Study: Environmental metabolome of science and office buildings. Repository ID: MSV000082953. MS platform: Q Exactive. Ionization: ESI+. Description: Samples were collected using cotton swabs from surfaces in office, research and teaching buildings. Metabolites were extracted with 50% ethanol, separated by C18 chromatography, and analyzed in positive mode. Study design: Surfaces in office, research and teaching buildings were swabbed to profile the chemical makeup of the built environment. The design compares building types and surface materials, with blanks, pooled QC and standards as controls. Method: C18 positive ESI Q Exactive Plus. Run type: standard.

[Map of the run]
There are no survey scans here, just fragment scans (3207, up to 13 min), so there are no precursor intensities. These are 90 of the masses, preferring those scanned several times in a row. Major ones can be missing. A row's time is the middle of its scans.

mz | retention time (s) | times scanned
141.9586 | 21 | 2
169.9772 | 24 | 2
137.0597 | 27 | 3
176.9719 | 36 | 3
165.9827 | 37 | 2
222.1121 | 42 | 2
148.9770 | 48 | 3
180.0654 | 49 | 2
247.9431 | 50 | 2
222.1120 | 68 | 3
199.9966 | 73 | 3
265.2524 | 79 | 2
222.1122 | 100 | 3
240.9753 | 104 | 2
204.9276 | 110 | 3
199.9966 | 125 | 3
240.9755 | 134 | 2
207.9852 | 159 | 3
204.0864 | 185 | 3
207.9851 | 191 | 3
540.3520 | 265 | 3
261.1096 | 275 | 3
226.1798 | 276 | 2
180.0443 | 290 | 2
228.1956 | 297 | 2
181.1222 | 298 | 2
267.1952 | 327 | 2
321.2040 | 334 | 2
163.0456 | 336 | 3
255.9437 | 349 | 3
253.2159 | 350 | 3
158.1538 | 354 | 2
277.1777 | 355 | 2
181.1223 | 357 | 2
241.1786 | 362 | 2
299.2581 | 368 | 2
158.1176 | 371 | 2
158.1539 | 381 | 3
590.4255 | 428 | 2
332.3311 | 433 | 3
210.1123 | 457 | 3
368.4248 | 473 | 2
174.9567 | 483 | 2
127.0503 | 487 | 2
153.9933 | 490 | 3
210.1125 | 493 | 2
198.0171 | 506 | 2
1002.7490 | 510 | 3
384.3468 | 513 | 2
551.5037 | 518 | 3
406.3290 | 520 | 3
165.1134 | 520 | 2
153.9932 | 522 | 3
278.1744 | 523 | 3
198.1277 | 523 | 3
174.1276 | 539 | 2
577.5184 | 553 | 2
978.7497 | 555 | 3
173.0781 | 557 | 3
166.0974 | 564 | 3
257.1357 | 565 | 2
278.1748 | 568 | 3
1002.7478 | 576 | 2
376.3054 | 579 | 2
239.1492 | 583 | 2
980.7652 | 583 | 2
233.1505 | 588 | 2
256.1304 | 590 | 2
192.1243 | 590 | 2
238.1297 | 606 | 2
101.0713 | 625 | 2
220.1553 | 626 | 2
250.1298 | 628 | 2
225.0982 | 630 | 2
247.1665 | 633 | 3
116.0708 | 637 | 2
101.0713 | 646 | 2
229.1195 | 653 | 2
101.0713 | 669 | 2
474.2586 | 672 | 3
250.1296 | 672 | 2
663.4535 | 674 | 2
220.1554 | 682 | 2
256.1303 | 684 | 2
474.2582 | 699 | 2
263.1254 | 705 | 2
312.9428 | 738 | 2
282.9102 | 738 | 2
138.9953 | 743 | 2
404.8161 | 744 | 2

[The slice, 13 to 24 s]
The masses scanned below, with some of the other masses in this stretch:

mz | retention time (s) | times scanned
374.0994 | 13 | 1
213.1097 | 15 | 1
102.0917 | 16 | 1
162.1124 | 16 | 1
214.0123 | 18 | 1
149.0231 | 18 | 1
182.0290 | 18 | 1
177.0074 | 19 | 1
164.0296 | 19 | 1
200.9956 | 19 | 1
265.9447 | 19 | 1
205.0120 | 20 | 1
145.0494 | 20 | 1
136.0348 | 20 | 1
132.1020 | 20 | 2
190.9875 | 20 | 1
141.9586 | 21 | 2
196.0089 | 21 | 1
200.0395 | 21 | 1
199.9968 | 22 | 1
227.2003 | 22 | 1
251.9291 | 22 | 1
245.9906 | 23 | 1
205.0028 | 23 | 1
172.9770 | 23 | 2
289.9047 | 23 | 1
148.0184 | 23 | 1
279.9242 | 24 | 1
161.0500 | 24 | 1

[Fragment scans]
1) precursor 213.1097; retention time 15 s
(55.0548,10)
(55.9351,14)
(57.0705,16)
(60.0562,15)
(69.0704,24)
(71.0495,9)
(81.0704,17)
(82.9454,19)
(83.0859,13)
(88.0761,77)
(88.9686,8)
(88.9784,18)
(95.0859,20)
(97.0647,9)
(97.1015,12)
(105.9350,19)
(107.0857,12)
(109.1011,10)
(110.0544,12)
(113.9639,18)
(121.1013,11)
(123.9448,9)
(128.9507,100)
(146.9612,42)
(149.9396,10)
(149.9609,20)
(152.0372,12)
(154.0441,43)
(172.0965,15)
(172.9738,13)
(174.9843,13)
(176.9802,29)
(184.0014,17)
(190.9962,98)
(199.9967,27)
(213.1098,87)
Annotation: Best ion formula, uncertain: C9H18NaO4+. Another ion of the same compound would help confirm this. Some main peaks are unassigned, so the spectrum may be mixed.

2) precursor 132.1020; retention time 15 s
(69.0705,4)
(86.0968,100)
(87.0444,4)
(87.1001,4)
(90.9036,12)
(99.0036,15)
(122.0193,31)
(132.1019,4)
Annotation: Likely formula C6H13NO2 ([M+H]+, ion C6H14NO2+). Confidence 0.99. Likely class: Carboxylic acids and derivatives.
Structure candidates for C6H13NO2 [M+H]+, most likely first:
Leucine, CC(C)CC(N)C(=O)O (0.30)
Isoleucine, CCC(C)C(N)C(=O)O (0.13)
Norleucine, CCCCC(N)C(=O)O (0.03)
something else (0.54)
Peak formulas, by exact mass:
69.0705 C5H9+ (loss of CH5NO2)
86.0968 C5H12N+ (loss of CH2O2)
132.1019 C6H14NO2+ (precursor)

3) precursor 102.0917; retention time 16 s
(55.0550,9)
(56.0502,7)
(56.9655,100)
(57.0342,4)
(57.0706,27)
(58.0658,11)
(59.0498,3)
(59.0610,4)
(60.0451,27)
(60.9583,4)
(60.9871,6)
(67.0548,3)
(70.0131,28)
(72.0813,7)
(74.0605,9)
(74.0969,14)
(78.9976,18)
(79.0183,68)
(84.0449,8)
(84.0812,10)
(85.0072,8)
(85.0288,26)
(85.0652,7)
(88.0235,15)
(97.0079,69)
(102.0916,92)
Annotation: Ion formula C5H12NO+; adduct and structure open. Some main peaks are unassigned, so the spectrum may be mixed.

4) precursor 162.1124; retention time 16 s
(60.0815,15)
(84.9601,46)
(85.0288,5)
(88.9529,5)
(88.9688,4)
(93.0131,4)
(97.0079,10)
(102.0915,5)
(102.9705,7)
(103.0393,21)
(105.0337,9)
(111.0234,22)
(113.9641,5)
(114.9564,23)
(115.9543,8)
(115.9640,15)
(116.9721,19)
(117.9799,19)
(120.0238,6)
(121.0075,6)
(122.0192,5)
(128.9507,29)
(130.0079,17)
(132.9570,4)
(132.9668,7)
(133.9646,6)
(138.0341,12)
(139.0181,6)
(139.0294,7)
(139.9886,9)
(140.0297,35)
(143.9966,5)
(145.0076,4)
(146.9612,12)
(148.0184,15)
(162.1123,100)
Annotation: Ion formula C7H16NO3+; adduct and structure open. Some main peaks are unassigned, so the spectrum may be mixed.

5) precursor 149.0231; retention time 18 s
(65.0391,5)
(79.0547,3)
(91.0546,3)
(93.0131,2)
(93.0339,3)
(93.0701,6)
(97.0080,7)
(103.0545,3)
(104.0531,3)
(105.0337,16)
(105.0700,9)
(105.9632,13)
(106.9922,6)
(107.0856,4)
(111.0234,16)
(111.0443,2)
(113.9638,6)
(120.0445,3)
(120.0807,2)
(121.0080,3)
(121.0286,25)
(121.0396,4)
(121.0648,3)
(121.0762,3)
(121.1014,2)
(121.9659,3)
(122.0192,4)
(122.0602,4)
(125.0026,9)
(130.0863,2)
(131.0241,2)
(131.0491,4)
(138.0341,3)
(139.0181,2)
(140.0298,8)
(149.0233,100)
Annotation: Ion formula C8H5O3+; adduct and structure open.

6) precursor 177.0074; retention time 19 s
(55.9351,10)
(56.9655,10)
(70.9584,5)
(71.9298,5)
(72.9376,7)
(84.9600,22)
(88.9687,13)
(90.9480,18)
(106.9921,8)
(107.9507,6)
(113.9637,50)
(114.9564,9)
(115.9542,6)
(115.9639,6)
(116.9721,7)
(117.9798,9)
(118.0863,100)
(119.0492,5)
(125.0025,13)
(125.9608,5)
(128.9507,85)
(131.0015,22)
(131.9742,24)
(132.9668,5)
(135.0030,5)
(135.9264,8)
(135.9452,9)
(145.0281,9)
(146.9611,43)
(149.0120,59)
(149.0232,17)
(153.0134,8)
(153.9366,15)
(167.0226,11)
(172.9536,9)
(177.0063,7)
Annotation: Likely metal adduct ion. Confidence 0.62.

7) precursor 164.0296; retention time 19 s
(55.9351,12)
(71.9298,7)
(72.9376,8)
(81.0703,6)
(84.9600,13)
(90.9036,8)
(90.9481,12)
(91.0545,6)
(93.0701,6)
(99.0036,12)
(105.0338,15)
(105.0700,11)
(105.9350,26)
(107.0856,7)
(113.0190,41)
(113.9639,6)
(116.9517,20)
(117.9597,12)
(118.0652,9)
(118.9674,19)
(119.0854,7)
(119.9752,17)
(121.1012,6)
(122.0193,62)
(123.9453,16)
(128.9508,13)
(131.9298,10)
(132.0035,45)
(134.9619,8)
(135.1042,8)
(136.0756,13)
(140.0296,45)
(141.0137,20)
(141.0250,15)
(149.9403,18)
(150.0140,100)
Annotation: Mass differences fit CH4O to 132.0035, C2H2O to 122.0193. Fragments with one fitting formula: 91.0545 C7H7+. No formula scored well. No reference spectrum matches.

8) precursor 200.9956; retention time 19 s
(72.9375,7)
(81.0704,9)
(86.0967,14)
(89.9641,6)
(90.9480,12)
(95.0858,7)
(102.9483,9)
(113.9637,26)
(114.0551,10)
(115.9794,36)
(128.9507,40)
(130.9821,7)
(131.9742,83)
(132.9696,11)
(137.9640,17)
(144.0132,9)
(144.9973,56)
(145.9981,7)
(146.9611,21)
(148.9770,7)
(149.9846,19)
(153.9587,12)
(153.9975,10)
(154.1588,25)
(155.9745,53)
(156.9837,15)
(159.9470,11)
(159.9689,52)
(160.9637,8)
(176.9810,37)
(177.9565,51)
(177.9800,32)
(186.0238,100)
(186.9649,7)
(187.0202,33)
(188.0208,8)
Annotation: Likely inorganic or metal-containing ion. Confidence 0.80.

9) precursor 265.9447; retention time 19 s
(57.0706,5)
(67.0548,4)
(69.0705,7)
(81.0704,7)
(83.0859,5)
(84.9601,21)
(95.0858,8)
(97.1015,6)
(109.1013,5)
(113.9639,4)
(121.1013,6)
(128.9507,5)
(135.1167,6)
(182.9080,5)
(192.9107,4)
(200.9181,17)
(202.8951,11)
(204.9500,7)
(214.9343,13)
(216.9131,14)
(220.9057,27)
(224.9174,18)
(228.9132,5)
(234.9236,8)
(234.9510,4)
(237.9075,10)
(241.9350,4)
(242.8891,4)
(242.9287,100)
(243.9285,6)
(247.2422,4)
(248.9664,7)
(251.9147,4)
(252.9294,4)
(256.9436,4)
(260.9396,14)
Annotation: Likely inorganic or metal-containing ion. Confidence 0.80.

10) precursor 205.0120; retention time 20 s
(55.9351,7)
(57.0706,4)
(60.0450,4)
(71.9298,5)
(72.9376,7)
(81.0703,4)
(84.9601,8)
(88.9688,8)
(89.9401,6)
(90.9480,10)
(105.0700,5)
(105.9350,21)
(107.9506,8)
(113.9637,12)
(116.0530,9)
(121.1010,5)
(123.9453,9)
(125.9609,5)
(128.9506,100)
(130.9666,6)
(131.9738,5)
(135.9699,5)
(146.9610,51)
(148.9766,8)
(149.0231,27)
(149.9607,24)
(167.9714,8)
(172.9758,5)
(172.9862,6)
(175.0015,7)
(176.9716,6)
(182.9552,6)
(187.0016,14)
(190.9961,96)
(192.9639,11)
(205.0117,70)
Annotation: Likely inorganic or metal-containing ion. Confidence 0.80.

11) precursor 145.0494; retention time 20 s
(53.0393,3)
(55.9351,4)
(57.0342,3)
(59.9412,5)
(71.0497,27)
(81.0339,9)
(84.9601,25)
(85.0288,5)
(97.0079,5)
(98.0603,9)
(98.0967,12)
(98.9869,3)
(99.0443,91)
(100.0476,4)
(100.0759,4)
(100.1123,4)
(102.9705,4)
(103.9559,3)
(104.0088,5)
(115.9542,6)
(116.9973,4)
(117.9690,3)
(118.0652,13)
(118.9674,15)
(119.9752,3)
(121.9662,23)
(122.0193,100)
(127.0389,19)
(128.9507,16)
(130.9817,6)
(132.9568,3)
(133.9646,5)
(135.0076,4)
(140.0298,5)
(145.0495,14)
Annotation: Ion formula C6H9O4+; adduct and structure open. Some main peaks are unassigned, so the spectrum may be mixed.

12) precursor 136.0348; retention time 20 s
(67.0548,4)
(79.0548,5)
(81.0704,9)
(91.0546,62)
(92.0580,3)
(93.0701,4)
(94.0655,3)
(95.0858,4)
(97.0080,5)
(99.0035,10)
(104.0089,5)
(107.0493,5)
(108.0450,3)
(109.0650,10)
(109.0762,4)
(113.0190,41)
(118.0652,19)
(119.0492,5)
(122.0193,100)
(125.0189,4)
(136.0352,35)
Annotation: Fragments with one fitting formula: 91.0546 C7H7+. Possible markers: 91.0546 (benzyl or tropylium). No formula scored well. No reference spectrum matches.

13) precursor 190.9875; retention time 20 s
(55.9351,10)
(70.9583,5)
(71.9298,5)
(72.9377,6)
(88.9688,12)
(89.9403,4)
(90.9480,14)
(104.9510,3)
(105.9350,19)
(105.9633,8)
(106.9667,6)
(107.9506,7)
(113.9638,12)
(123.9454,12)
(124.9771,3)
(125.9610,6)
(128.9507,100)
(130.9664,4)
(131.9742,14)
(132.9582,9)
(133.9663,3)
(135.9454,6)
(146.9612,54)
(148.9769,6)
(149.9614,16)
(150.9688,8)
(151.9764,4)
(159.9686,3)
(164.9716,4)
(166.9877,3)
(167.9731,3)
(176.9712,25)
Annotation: Likely inorganic or metal-containing ion. Confidence 0.80.

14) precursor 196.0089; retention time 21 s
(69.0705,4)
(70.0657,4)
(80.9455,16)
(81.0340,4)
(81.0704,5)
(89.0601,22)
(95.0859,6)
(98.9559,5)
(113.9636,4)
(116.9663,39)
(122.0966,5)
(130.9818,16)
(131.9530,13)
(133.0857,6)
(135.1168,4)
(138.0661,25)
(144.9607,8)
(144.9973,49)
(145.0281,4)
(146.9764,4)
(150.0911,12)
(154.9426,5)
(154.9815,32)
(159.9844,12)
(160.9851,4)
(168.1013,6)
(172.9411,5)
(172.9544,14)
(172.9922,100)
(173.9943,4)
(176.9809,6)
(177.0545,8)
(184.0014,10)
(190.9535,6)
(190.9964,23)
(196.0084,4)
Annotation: Likely inorganic or metal-containing ion. This scan alone may not settle the call. Confidence 0.78.

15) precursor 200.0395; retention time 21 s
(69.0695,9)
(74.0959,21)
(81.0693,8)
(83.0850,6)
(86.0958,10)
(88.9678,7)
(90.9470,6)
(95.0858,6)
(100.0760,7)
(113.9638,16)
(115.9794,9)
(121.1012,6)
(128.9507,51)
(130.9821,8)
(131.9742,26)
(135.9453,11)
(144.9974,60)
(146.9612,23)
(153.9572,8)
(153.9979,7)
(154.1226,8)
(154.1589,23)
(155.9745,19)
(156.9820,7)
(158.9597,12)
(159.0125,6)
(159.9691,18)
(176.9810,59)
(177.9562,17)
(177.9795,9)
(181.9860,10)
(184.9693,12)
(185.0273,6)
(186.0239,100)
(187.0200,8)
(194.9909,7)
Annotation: No formula scored well. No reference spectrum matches.

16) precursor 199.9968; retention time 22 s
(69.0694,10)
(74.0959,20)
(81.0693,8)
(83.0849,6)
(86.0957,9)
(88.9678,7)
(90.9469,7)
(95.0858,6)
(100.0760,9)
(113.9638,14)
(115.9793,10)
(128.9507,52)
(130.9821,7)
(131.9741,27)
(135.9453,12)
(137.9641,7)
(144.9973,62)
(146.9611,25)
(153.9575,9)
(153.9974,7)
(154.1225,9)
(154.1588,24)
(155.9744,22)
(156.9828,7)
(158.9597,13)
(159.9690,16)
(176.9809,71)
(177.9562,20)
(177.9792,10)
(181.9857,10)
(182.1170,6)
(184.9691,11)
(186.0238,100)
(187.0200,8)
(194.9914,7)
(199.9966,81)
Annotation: Likely inorganic or metal-containing ion. Confidence 0.80.

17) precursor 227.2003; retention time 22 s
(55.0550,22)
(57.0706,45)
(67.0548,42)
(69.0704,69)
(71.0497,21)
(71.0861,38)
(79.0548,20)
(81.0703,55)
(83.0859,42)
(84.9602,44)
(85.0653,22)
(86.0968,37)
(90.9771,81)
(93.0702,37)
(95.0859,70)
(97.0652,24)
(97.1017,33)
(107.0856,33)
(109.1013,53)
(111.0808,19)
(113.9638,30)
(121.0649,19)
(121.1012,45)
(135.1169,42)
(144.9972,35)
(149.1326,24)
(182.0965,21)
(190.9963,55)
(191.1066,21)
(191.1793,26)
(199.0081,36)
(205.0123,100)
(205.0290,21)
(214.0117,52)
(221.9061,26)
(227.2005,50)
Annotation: Mass differences fit 2 H2O to 191.1793. Fragments with one fitting formula: 111.0808 C7H11O+, 109.1013 C8H13+, 97.1017 C7H13+, 97.0652 C6H9O+, 95.0859 C7H11+, 85.0653 C5H9O+, 83.0859 C6H11+, 81.0703 C6H9+, 71.0861 C5H11+, 71.0497 C4H7O+, 69.0704 C5H9+, 67.0548 C5H7+, 57.0706 C4H9+. No formula scored well. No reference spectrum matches.

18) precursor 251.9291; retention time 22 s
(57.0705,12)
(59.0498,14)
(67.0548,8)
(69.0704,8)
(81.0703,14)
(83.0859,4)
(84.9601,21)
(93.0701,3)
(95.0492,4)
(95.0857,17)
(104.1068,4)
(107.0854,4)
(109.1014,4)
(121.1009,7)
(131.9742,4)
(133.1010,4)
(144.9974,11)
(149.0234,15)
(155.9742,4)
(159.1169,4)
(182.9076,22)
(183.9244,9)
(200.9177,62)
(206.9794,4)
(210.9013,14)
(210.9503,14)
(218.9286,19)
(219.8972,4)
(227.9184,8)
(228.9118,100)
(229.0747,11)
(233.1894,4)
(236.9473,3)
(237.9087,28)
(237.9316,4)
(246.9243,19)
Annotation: Likely inorganic or metal-containing ion. Confidence 0.80.

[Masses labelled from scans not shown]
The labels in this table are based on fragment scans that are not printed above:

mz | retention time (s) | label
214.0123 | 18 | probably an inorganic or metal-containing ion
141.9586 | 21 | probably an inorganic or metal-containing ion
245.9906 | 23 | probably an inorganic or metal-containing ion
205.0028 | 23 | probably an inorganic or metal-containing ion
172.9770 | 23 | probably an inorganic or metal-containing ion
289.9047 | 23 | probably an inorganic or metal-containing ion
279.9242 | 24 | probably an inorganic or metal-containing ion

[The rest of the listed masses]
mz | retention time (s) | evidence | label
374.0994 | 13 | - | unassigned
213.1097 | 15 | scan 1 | tentatively C9H18NaO4+ (the spectrum may be mixed)
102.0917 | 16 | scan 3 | probably C5H12NO+ (the spectrum may be mixed)
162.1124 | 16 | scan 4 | probably C7H16NO3+ (the spectrum may be mixed)
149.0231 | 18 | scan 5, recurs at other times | probably C8H5O3+ (perhaps background, or a peak's tail)
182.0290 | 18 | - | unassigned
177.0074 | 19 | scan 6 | probably a metal adduct ion
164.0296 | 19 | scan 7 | unassigned
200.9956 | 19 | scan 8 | probably an inorganic or metal-containing ion
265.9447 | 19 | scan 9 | probably an inorganic or metal-containing ion
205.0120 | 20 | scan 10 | probably an inorganic or metal-containing ion
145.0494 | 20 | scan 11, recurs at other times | probably C6H9O4+ (the spectrum may be mixed) (perhaps background, or a peak's tail)
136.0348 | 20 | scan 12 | unassigned
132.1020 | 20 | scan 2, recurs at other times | probably C6H13NO2 [M+H]+ (perhaps background, or a peak's tail)
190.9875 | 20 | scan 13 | probably an inorganic or metal-containing ion
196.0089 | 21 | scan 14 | probably an inorganic or metal-containing ion
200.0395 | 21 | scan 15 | unassigned
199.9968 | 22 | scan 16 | probably an inorganic or metal-containing ion
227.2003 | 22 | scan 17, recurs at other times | unassigned (perhaps background, or a peak's tail)
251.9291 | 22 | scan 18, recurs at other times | probably an inorganic or metal-containing ion (perhaps background, or a peak's tail)
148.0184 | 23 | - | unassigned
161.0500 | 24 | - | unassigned